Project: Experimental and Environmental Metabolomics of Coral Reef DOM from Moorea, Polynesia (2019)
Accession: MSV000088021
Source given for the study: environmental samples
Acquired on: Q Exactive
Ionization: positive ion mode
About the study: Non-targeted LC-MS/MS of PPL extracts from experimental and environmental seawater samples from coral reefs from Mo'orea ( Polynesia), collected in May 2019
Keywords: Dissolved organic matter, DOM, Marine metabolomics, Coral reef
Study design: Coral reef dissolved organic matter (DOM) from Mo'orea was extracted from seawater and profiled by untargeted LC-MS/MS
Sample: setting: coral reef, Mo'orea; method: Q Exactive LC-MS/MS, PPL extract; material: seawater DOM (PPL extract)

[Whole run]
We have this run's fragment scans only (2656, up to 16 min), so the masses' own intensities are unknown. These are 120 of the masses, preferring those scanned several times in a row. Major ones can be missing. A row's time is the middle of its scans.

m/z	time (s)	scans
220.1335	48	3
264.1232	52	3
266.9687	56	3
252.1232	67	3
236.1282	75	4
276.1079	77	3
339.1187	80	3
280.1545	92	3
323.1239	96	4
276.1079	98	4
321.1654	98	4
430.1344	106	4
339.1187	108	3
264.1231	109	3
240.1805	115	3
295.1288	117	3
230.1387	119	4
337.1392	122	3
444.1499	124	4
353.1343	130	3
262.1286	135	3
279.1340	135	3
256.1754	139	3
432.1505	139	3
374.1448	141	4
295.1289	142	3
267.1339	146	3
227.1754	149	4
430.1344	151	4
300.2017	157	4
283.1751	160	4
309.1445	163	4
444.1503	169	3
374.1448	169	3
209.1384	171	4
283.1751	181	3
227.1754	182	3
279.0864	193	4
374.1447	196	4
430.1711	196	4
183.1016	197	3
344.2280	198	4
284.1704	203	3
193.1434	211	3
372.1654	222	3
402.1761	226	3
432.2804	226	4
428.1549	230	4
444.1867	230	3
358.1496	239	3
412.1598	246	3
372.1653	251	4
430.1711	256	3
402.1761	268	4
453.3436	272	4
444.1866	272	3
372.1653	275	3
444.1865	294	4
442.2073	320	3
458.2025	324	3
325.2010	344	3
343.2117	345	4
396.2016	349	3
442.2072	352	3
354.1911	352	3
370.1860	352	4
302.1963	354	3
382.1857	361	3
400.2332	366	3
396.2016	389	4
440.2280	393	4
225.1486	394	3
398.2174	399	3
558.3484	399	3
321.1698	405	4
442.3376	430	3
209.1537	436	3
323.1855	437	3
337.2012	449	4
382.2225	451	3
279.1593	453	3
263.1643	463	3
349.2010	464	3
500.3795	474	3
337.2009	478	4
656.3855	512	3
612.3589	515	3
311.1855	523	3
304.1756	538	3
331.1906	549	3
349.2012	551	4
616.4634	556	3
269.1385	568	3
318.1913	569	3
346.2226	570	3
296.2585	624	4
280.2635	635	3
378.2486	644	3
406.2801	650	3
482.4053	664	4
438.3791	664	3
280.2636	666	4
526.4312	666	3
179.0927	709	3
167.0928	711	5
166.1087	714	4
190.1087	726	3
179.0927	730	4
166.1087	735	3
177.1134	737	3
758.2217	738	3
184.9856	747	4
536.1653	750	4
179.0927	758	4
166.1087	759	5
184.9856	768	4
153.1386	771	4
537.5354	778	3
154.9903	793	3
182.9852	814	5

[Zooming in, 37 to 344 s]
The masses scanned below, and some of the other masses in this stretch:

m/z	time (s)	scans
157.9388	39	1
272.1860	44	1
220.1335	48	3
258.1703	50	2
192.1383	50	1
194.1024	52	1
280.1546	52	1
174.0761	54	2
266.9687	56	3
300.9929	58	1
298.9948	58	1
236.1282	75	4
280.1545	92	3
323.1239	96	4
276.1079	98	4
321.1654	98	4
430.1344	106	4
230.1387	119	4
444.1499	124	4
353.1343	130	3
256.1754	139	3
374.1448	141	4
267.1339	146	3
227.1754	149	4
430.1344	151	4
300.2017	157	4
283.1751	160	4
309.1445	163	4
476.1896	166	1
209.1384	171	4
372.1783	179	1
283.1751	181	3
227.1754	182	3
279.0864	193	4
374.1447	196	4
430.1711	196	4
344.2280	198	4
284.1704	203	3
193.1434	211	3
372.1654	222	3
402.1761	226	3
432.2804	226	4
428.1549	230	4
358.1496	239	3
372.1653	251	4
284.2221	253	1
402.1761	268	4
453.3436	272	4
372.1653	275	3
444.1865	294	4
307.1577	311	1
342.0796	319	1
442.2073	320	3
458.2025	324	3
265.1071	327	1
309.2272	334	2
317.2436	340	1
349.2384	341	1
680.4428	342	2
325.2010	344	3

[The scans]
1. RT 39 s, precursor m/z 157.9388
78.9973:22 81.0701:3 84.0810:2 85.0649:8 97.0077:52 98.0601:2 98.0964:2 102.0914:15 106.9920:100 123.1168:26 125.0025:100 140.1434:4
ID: No annotation.

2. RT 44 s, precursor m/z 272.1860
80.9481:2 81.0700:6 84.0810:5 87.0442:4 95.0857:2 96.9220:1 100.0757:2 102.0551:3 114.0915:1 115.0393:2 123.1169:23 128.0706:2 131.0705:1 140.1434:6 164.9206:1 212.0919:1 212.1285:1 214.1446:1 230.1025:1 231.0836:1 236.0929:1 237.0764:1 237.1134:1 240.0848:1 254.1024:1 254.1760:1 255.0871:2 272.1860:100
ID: Tentative composition C14H26NO4+. Estimated probability 0.84.
Fragment ions:
  81.0700 C6H9+ (C8H17NO4 lost)
  84.0810 C5H10N+ (C9H16O4 lost)
  87.0442 C4H7O2+ (C10H19NO2 lost)
  95.0857 C7H11+ (C7H15NO4 lost)
  100.0757 C5H10NO+ (C9H16O3 lost)
  102.0551 C4H8NO2+ (C10H18O2 lost)
  114.0915 C6H12NO+ (C8H14O3 lost)
  115.0393 C5H7O3+ (C9H19NO lost)
  123.1169 C9H15+ (C5H11NO4 lost)
  128.0706 C6H10NO2+ (C8H16O2 lost)
  140.1434 C9H18N+ (C5H8O4 lost)
  214.1446 C11H20NO3+ (C3H6O lost)
  254.1760 C14H24NO3+ (H2O lost)
  272.1860 C14H26NO4+ precursor

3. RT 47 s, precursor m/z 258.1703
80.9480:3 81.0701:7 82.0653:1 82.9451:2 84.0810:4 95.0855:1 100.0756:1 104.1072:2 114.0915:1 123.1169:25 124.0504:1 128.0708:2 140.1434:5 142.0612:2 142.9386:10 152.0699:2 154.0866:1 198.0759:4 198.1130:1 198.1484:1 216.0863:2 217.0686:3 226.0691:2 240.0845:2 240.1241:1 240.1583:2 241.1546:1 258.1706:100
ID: Tentative composition C13H24NO4+. Estimated probability 0.84.
Fragment ions:
  81.0701 C6H9+ (C7H15NO4 lost)
  82.0653 C5H8N+ (C8H16O4 lost)
  84.0810 C5H10N+ (C8H14O4 lost)
  95.0855 C7H11+ (C6H13NO4 lost)
  100.0756 C5H10NO+ (C8H14O3 lost)
  104.1072 C5H14NO+ (C8H10O3 lost)
  123.1169 C9H15+ (C4H9NO4 lost)
  128.0708 C6H10NO2+ (C7H14O2 lost)
  140.1434 C9H18N+ (C4H6O4 lost)
  198.1130 C10H16NO3+ (C3H8O lost)
  198.1484 C11H20NO2+ (C2H4O2 lost)
  258.1706 C13H24NO4+ precursor

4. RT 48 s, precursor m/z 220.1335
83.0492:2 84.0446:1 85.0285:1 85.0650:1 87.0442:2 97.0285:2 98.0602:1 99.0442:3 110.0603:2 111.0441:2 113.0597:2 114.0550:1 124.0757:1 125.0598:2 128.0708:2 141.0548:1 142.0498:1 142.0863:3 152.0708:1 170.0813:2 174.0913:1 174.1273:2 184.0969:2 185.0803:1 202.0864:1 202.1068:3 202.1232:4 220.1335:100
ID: Composition C13H18NO2+; not identified further. Estimated probability 0.97.
Fragment ions:
  83.0492 C5H7O+ (C8H11NO lost)
  84.0446 C4H6NO+ (C9H12O lost)
  85.0285 C4H5O2+ (C9H13N lost)
  85.0650 C5H9O+ (C8H9NO lost)
  87.0442 C4H7O2+ (C9H11N lost)
  97.0285 C5H5O2+ (C8H13N lost)
  98.0602 C5H8NO+ (C8H10O lost)
  99.0442 C5H7O2+ (C8H11N lost)
  110.0603 C6H8NO+ (C7H10O lost)
  111.0441 C6H7O2+ (C7H11N lost)
  113.0597 C6H9O2+ (C7H9N lost)
  114.0550 C5H8NO2+ (C8H10 lost)
  124.0757 C7H10NO+ (C6H8O lost)
  125.0598 C7H9O2+ (C6H9N lost)
  128.0708 C6H10NO2+ (C7H8 lost)
  142.0863 C7H12NO2+ (C6H6 lost)
  152.0708 C8H10NO2+ (C5H8 lost)
  174.0913 C11H12NO+ (C2H6O lost)
  174.1273 C12H16N+ (CH2O2 lost)
  202.1232 C13H16NO+ (H2O lost)
  220.1335 C13H18NO2+ precursor

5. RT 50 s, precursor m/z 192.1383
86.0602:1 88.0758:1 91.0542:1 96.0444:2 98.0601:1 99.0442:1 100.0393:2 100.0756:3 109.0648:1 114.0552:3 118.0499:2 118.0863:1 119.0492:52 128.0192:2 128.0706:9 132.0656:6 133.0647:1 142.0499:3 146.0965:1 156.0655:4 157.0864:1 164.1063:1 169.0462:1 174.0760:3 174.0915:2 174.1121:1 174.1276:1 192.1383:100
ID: Composition C12H18NO+; not identified further. Estimated probability 1.00. Likely class: Benzene and substituted derivatives.
Fragment ions:
  100.0756 C5H10NO+ (C7H8 lost)
  119.0492 C8H7O+ (C4H11N lost)
  192.1383 C12H18NO+ precursor

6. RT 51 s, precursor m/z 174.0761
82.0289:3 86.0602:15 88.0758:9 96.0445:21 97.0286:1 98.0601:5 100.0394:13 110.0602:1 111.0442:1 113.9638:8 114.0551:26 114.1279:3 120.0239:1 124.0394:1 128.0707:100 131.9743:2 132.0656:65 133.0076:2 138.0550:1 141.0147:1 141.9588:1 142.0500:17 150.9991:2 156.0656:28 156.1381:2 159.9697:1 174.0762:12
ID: Ion C7H12NO4+, likely [M+H]+ of C7H11NO4; structure open. Estimated probability 1.00.
Fragment ions:
  86.0602 C4H8NO+ (C3H4O3 lost)
  88.0758 C4H10NO+ (C3H2O3 lost)
  96.0445 C5H6NO+ (C2H6O3 lost)
  98.0601 C5H8NO+ (C2H4O3 lost)
  100.0394 C4H6NO2+ (C3H6O2 lost)
  114.0551 C5H8NO2+ (C2H4O2 lost)
  128.0707 C6H10NO2+ (CH2O2 lost)
  132.0656 C5H10NO3+ (C2H2O lost)
  142.0500 C6H8NO3+ (CH4O lost)
  156.0656 C7H10NO3+ (H2O lost)
  174.0762 C7H12NO4+ precursor

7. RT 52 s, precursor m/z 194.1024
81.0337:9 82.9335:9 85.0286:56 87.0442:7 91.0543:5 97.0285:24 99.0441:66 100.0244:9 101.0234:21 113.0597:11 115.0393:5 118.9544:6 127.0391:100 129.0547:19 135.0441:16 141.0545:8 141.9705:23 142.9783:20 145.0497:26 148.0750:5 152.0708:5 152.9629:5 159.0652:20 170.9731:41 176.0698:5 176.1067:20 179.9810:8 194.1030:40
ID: Ion C7H16NO5+, likely [M+NH4]+ of C7H12O5; structure open. Estimated probability 0.96.
Fragment ions:
  81.0337 C5H5O+
  85.0286 C4H5O2+
  87.0442 C4H7O2+ (C3H9NO3 lost)
  97.0285 C5H5O2+
  99.0441 C5H7O2+
  101.0234 C4H5O3+
  113.0597 C6H9O2+
  115.0393 C5H7O3+
  127.0391 C6H7O3+
  129.0547 C6H9O3+
  141.0545 C7H9O3+ (2 H2O + NH3 lost)
  145.0497 C6H9O4+
  159.0652 C7H11O4+ (H2O + NH3 lost)
  194.1030 C7H16NO5+ precursor

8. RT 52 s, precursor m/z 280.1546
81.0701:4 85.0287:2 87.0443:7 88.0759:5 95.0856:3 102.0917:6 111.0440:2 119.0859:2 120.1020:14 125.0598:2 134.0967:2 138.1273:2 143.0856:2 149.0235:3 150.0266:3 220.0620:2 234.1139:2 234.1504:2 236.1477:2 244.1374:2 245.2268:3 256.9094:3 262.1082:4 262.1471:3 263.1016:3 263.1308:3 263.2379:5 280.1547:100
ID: Composition C15H22NO4+; not identified further. Estimated probability 0.98.
Fragment ions:
  81.0701 C6H9+ (C9H13NO4 lost)
  85.0287 C4H5O2+ (C11H17NO2 lost)
  87.0443 C4H7O2+ (C11H15NO2 lost)
  88.0759 C4H10NO+ (C11H12O3 lost)
  95.0856 C7H11+ (C8H11NO4 lost)
  102.0917 C5H12NO+ (C10H10O3 lost)
  111.0440 C6H7O2+ (C9H15NO2 lost)
  119.0859 C9H11+ (C6H11NO4 lost)
  120.1020 C5H14NO2+ (C10H8O2 lost)
  125.0598 C7H9O2+ (C8H13NO2 lost)
  134.0967 C9H12N+ (C6H10O4 lost)
  138.1273 C9H16N+ (C6H6O4 lost)
  143.0856 C11H11+ (C4H11NO4 lost)
  149.0235 C8H5O3+ (C7H17NO lost)
  280.1547 C15H22NO4+ precursor

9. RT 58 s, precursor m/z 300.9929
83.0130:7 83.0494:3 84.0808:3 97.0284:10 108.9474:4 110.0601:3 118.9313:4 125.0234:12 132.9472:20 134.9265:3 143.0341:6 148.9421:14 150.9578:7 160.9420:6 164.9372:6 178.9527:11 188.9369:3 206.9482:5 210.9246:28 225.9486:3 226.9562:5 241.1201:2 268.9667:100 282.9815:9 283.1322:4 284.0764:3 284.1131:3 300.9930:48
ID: Reads as inorganic or metal-containing ion. Estimated probability 0.80.

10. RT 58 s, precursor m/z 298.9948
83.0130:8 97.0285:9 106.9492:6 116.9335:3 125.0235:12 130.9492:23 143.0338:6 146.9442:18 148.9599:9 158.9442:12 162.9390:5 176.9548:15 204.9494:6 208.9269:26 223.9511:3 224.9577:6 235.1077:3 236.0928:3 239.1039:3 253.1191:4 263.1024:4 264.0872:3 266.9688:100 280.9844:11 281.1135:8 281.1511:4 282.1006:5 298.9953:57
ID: Formula candidates: C11H8O8P+ 0.15. Mass differences fit H2O to 280.9844, CH4O to 266.9688. Fragments with one fitting formula: 125.0235 C6H5O3+, 97.0285 C5H5O2+, 83.0130 C4H3O2+.

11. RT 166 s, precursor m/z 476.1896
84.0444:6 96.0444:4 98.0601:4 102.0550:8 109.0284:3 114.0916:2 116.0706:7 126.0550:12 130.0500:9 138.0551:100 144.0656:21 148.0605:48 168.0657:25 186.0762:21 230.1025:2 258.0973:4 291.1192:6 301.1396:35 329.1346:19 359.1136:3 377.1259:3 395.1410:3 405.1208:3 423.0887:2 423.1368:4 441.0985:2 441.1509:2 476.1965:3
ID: Tentatively (anNAM)-Ae, CC(=O)NC1C2OCC(O2)C(O)C1OC(C)C(=O)NC(C)C(=O)NC(CCC(=O)O)C(=O)O or a related isomer (C19H29N3O11, [M+H]+). Estimated probability 0.56.
Fragment ions:
  84.0444 C4H6NO+
  96.0444 C5H6NO+
  98.0601 C5H8NO+
  102.0550 C4H8NO2+
  116.0706 C5H10NO2+
  126.0550 C6H8NO2+
  130.0500 C5H8NO3+
  138.0551 C7H8NO2+
  144.0656 C6H10NO3+
  148.0605 C5H10NO4+
  168.0657 C8H10NO3+
  186.0762 C8H12NO4+
  291.1192 C11H19N2O7+ (C8H11NO4 lost)
  301.1396 C13H21N2O6+ (C6H9NO5 lost)
  329.1346 C14H21N2O7+ (C5H9NO4 lost)

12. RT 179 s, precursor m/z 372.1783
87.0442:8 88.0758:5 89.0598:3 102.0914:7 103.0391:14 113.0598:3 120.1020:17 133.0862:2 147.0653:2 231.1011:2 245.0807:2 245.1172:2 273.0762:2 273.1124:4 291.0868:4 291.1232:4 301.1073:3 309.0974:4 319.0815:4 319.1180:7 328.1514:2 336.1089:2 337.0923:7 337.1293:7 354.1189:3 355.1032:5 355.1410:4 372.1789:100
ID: Fragments with one fitting formula: 147.0653 C6H11O4+, 133.0862 C6H13O3+, 120.1020 C5H14NO2+, 113.0598 C6H9O2+, 103.0391 C4H7O3+, 102.0914 C5H12NO+, 89.0598 C4H9O2+, 88.0758 C4H10NO+, 87.0442 C4H7O2+. Commonly read as 89.0598 (polyethylene glycol unit), though other structures fit.

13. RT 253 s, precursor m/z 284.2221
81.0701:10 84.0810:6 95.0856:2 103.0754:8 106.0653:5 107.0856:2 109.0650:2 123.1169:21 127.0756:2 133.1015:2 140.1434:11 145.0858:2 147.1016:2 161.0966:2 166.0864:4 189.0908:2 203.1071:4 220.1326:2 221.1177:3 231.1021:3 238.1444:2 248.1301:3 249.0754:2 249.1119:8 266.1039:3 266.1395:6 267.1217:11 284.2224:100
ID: Tentative composition C16H30NO3+. Estimated probability 0.79.
Fragment ions:
  81.0701 C6H9+
  84.0810 C5H10N+
  95.0856 C7H11+ (C9H19NO3 lost)
  103.0754 C5H11O2+ (C11H19NO lost)
  106.0653 C7H8N+
  107.0856 C8H11+ (C8H19NO3 lost)
  109.0650 C7H9O+ (C9H21NO2 lost)
  123.1169 C9H15+ (C7H15NO3 lost)
  127.0756 C7H11O2+ (C9H19NO lost)
  133.1015 C10H13+
  140.1434 C9H18N+ (C7H12O3 lost)
  145.0858 C7H13O3+ (C9H17N lost)
  147.1016 C7H15O3+ (C9H15N lost)
  284.2224 C16H30NO3+ precursor

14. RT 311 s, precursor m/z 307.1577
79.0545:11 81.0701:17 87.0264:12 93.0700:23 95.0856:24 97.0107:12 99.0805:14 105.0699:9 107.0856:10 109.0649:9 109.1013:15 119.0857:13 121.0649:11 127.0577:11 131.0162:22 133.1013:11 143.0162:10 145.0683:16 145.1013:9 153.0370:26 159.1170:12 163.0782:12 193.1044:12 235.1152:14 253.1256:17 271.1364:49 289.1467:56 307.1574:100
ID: Precursor ion composition C14H27O5S+; no structure assigned.
Fragment ions:
  79.0545 C6H7+
  81.0701 C6H9+
  87.0264 C4H7S+
  93.0700 C7H9+
  95.0856 C7H11+
  97.0107 C5H5S+
  99.0805 C6H11O+
  105.0699 C8H9+
  107.0856 C8H11+
  109.0649 C7H9O+
  109.1013 C8H13+ (C6H14O5S lost)
  119.0857 C9H11+
  121.0649 C8H9O+
  127.0577 C7H11S+ (C7H16O5 lost)
  131.0162 C5H7O2S+ (C9H20O3 lost)
  133.1013 C10H13+
  143.0162 C6H7O2S+
  145.0683 C7H13OS+ (C7H14O4 lost)
  145.1013 C11H13+
  153.0370 C8H9OS+
  159.1170 C12H15+
  163.0782 C7H15O2S+ (C7H12O3 lost)
  193.1044 C12H17S+
  235.1152 C14H19OS+
  253.1256 C14H21O2S+ (3 H2O lost)
  271.1364 C14H23O3S+ (2 H2O lost)
  289.1467 C14H25O4S+ (H2O lost)
  307.1574 C14H27O5S+ precursor

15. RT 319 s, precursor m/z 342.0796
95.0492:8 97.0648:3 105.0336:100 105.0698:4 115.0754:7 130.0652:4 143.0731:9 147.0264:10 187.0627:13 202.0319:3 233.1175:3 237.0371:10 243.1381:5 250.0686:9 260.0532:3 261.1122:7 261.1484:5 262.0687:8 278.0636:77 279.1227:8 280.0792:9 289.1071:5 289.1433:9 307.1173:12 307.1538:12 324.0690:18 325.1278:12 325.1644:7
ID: Ion C18H16NO4S+, likely [M+H]+ of C18H15NO4S; structure open. Estimated probability 0.93.
Fragment ions:
  95.0492 C6H7O+
  105.0336 C7H5O+
  105.0698 C8H9+
  147.0264 C9H7S+ (C9H9NO4 lost)
  187.0627 C11H9NO2+•
  237.0371 C15H9OS+ (C3H7NO3 lost)
  250.0686 C16H12NS+ (C2H4O4 lost)
  262.0687 C17H12NS+ (CH4O4 lost)
  278.0636 C17H12NOS+ (CH2O2 + H2O lost)
  280.0792 C17H14NOS+ (CH2O3 lost)
  324.0690 C18H14NO3S+ (H2O lost)

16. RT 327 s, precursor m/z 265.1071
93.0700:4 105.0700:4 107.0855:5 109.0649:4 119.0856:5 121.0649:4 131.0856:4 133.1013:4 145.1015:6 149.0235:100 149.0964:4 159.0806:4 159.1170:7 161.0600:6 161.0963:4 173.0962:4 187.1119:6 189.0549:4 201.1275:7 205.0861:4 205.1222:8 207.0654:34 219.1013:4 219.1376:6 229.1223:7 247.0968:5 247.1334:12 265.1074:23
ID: Composition C14H17O5+; not identified further. Estimated probability 1.00.
Fragment ions:
  93.0700 C7H9+ (C7H8O5 lost)
  105.0700 C8H9+ (C6H8O5 lost)
  107.0855 C8H11+ (C6H6O5 lost)
  109.0649 C7H9O+ (C7H8O4 lost)
  119.0856 C9H11+ (C5H6O5 lost)
  131.0856 C10H11+ (C4H6O5 lost)
  133.1013 C10H13+ (C4H4O5 lost)
  145.1015 C11H13+ (C3H4O5 lost)
  149.0235 C8H5O3+ (C6H12O2 lost)
  159.0806 C11H11O+ (C3H6O4 lost)
  159.1170 C12H15+ (C2H2O5 lost)
  161.0600 C10H9O2+ (C4H8O3 lost)
  161.0963 C11H13O+ (C3H4O4 lost)
  187.1119 C13H15O+ (CH2O4 lost)
  205.0861 C12H13O3+ (C2H4O2 lost)
  207.0654 C11H11O4+ (C3H6O lost)
  219.1013 C13H15O3+ (CH2O2 lost)
  247.0968 C14H15O4+ (H2O lost)
  265.1074 C14H17O5+ precursor

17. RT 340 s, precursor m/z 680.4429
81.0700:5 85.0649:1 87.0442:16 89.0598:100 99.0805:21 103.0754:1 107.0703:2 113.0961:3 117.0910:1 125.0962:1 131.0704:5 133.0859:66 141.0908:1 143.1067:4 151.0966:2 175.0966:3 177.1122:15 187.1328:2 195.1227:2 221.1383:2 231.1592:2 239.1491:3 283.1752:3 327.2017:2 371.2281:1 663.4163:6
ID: Ion C30H66NO15+, likely [M+NH4]+ of C30H62O15; structure open. Estimated probability 0.86. Likely class: Organooxygen compounds.
Fragment ions:
  81.0700 C6H9+
  87.0442 C4H7O2+
  89.0598 C4H9O2+
  99.0805 C6H11O+
  131.0704 C6H11O3+
  133.0859 C6H13O3+
  143.1067 C8H15O2+
  177.1122 C8H17O4+
  663.4163 C30H63O15+ (NH3 lost)
Ranked candidates for C30H62O15 [M+NH4]+:
  CCOCCOCCOCCOCCOCCOCCOCCOCCOCCOCCOCCOCCOCCOCCO (43%)
  OCCOCCOCCOCCOCCOCCOCCCCOCCOCCOCCOCCOCCOCCOCCO (17%)
  other (40%)

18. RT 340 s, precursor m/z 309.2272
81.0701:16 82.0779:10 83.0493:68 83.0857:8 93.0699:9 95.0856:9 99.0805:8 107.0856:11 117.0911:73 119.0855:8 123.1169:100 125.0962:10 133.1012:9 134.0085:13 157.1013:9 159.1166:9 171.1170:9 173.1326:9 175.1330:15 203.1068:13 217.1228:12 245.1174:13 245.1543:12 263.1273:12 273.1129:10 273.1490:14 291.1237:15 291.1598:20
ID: Ion C15H33O6+, likely [M+H]+ of C15H32O6; structure open. Estimated probability 0.88.
Fragment ions:
  81.0701 C6H9+
  83.0493 C5H7O+
  83.0857 C6H11+
  93.0699 C7H9+
  95.0856 C7H11+
  99.0805 C6H11O+
  107.0856 C8H11+
  117.0911 C6H13O2+ (C9H20O4 lost)
  119.0855 C9H11+
  123.1169 C9H15+
  125.0962 C8H13O+
  133.1012 C10H13+
  157.1013 C12H13+
  159.1166 C12H15+
  175.1330 C9H19O3+ (C6H14O3 lost)

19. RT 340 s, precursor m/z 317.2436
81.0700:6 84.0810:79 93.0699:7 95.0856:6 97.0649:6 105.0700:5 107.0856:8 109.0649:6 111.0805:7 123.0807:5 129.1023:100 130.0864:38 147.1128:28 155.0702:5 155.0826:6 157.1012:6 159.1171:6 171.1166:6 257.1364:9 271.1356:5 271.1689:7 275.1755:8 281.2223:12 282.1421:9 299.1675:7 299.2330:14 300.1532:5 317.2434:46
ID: Ion C16H33N2O4+, likely [M+H]+ of C16H32N2O4; structure open. Estimated probability 0.93.
Fragment ions:
  81.0700 C6H9+
  84.0810 C5H10N+
  93.0699 C7H9+
  95.0856 C7H11+
  97.0649 C6H9O+
  105.0700 C8H9+
  107.0856 C8H11+
  109.0649 C7H9O+
  111.0805 C7H11O+
  123.0807 C8H11O+
  129.1023 C6H13N2O+ (C10H20O3 lost)
  130.0864 C6H12NO2+ (C10H21NO2 lost)
  147.1128 C6H15N2O2+ (C10H18O2 lost)
  155.0702 C8H11O3+
  155.0826 C7H11N2O2+
  157.1012 C12H13+
  159.1171 C12H15+
  171.1166 C13H15+
  281.2223 C16H29N2O2+ (2 H2O lost)
  299.2330 C16H31N2O3+ (H2O lost)
  317.2434 C16H33N2O4+ precursor
Ranked candidates for C16H32N2O4 [M+H]+:
  3-hydroxydecanoyl lysine, CCCCCCCC(O)CC(=O)NC(CCCCN)C(=O)O (in silico) (7%)
  3-hydroxyundecanoyl ornithine, CCCCCCCCC(O)CC(=O)NC(CCCN)C(=O)O (7%)
  other (86%)

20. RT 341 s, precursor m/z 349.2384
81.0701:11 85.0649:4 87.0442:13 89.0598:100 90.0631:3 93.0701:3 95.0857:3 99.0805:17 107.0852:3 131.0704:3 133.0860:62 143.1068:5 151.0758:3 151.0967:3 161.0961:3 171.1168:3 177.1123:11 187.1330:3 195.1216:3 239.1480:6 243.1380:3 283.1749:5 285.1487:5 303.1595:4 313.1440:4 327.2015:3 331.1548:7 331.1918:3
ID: Tentative composition C21H33O4+. Estimated probability 0.72.
Fragment ions:
  81.0701 C6H9+
  87.0442 C4H7O2+
  99.0805 C6H11O+
  143.1068 C8H15O2+

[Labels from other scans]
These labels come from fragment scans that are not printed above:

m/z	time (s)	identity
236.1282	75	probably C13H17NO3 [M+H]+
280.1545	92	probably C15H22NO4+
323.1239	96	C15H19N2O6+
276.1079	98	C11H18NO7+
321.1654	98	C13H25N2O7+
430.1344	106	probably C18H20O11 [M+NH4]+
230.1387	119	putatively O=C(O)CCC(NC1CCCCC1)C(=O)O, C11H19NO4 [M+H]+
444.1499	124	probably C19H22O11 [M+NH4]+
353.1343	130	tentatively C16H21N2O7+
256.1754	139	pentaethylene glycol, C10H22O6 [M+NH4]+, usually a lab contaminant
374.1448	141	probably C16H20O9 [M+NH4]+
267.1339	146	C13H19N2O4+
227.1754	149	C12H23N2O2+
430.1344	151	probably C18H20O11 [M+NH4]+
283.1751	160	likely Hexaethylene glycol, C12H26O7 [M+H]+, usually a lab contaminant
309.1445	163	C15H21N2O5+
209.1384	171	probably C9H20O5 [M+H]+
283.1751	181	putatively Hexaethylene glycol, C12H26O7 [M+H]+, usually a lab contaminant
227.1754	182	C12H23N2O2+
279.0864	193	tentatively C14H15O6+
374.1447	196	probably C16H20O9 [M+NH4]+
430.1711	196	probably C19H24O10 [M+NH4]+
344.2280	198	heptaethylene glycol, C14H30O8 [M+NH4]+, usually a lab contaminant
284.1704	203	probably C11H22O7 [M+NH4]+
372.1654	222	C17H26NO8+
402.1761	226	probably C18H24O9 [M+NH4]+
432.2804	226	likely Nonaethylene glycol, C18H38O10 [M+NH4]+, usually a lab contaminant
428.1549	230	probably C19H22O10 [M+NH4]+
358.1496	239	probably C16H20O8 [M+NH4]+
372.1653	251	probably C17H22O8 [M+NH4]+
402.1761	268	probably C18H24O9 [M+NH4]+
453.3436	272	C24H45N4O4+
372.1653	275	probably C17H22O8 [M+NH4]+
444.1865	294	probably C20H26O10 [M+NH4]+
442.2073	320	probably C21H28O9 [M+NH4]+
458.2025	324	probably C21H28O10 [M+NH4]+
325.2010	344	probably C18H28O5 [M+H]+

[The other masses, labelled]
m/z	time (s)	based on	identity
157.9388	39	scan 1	not assigned
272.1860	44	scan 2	tentatively C14H26NO4+
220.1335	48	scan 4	C13H18NO2+
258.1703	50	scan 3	tentatively C13H24NO4+
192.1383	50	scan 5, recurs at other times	C12H18NO+ (perhaps background, or a peak's tail)
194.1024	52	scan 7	probably C7H12O5 [M+NH4]+
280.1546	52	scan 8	C15H22NO4+
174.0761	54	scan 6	probably C7H11NO4 [M+H]+
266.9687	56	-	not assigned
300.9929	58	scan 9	probably an inorganic or metal-containing ion
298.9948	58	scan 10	not assigned
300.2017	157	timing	probably [M+NH4]+ of the molecule that gives 283.1751 (likely Hexaethylene glycol), usually a lab contaminant
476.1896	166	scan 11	tentatively (anNAM)-Ae or an isomer, C19H29N3O11 [M+H]+
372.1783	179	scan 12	not assigned
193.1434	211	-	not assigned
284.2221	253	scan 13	tentatively C16H30NO3+
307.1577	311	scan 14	C14H27O5S+
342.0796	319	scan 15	probably C18H15NO4S [M+H]+
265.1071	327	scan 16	C14H17O5+
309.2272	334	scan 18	probably C15H32O6 [M+H]+
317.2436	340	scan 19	probably C16H32N2O4 [M+H]+
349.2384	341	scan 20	tentatively C21H33O4+
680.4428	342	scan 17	probably C30H62O15 [M+NH4]+, in a PEG-type series, so probably a contaminant

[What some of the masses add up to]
- At 160 s, 2 masses probably come from one molecule, likely Hexaethylene glycol (C12H26O7), usually a lab contaminant: 283.1751 [M+H]+ and 300.2017 [M+NH4]+.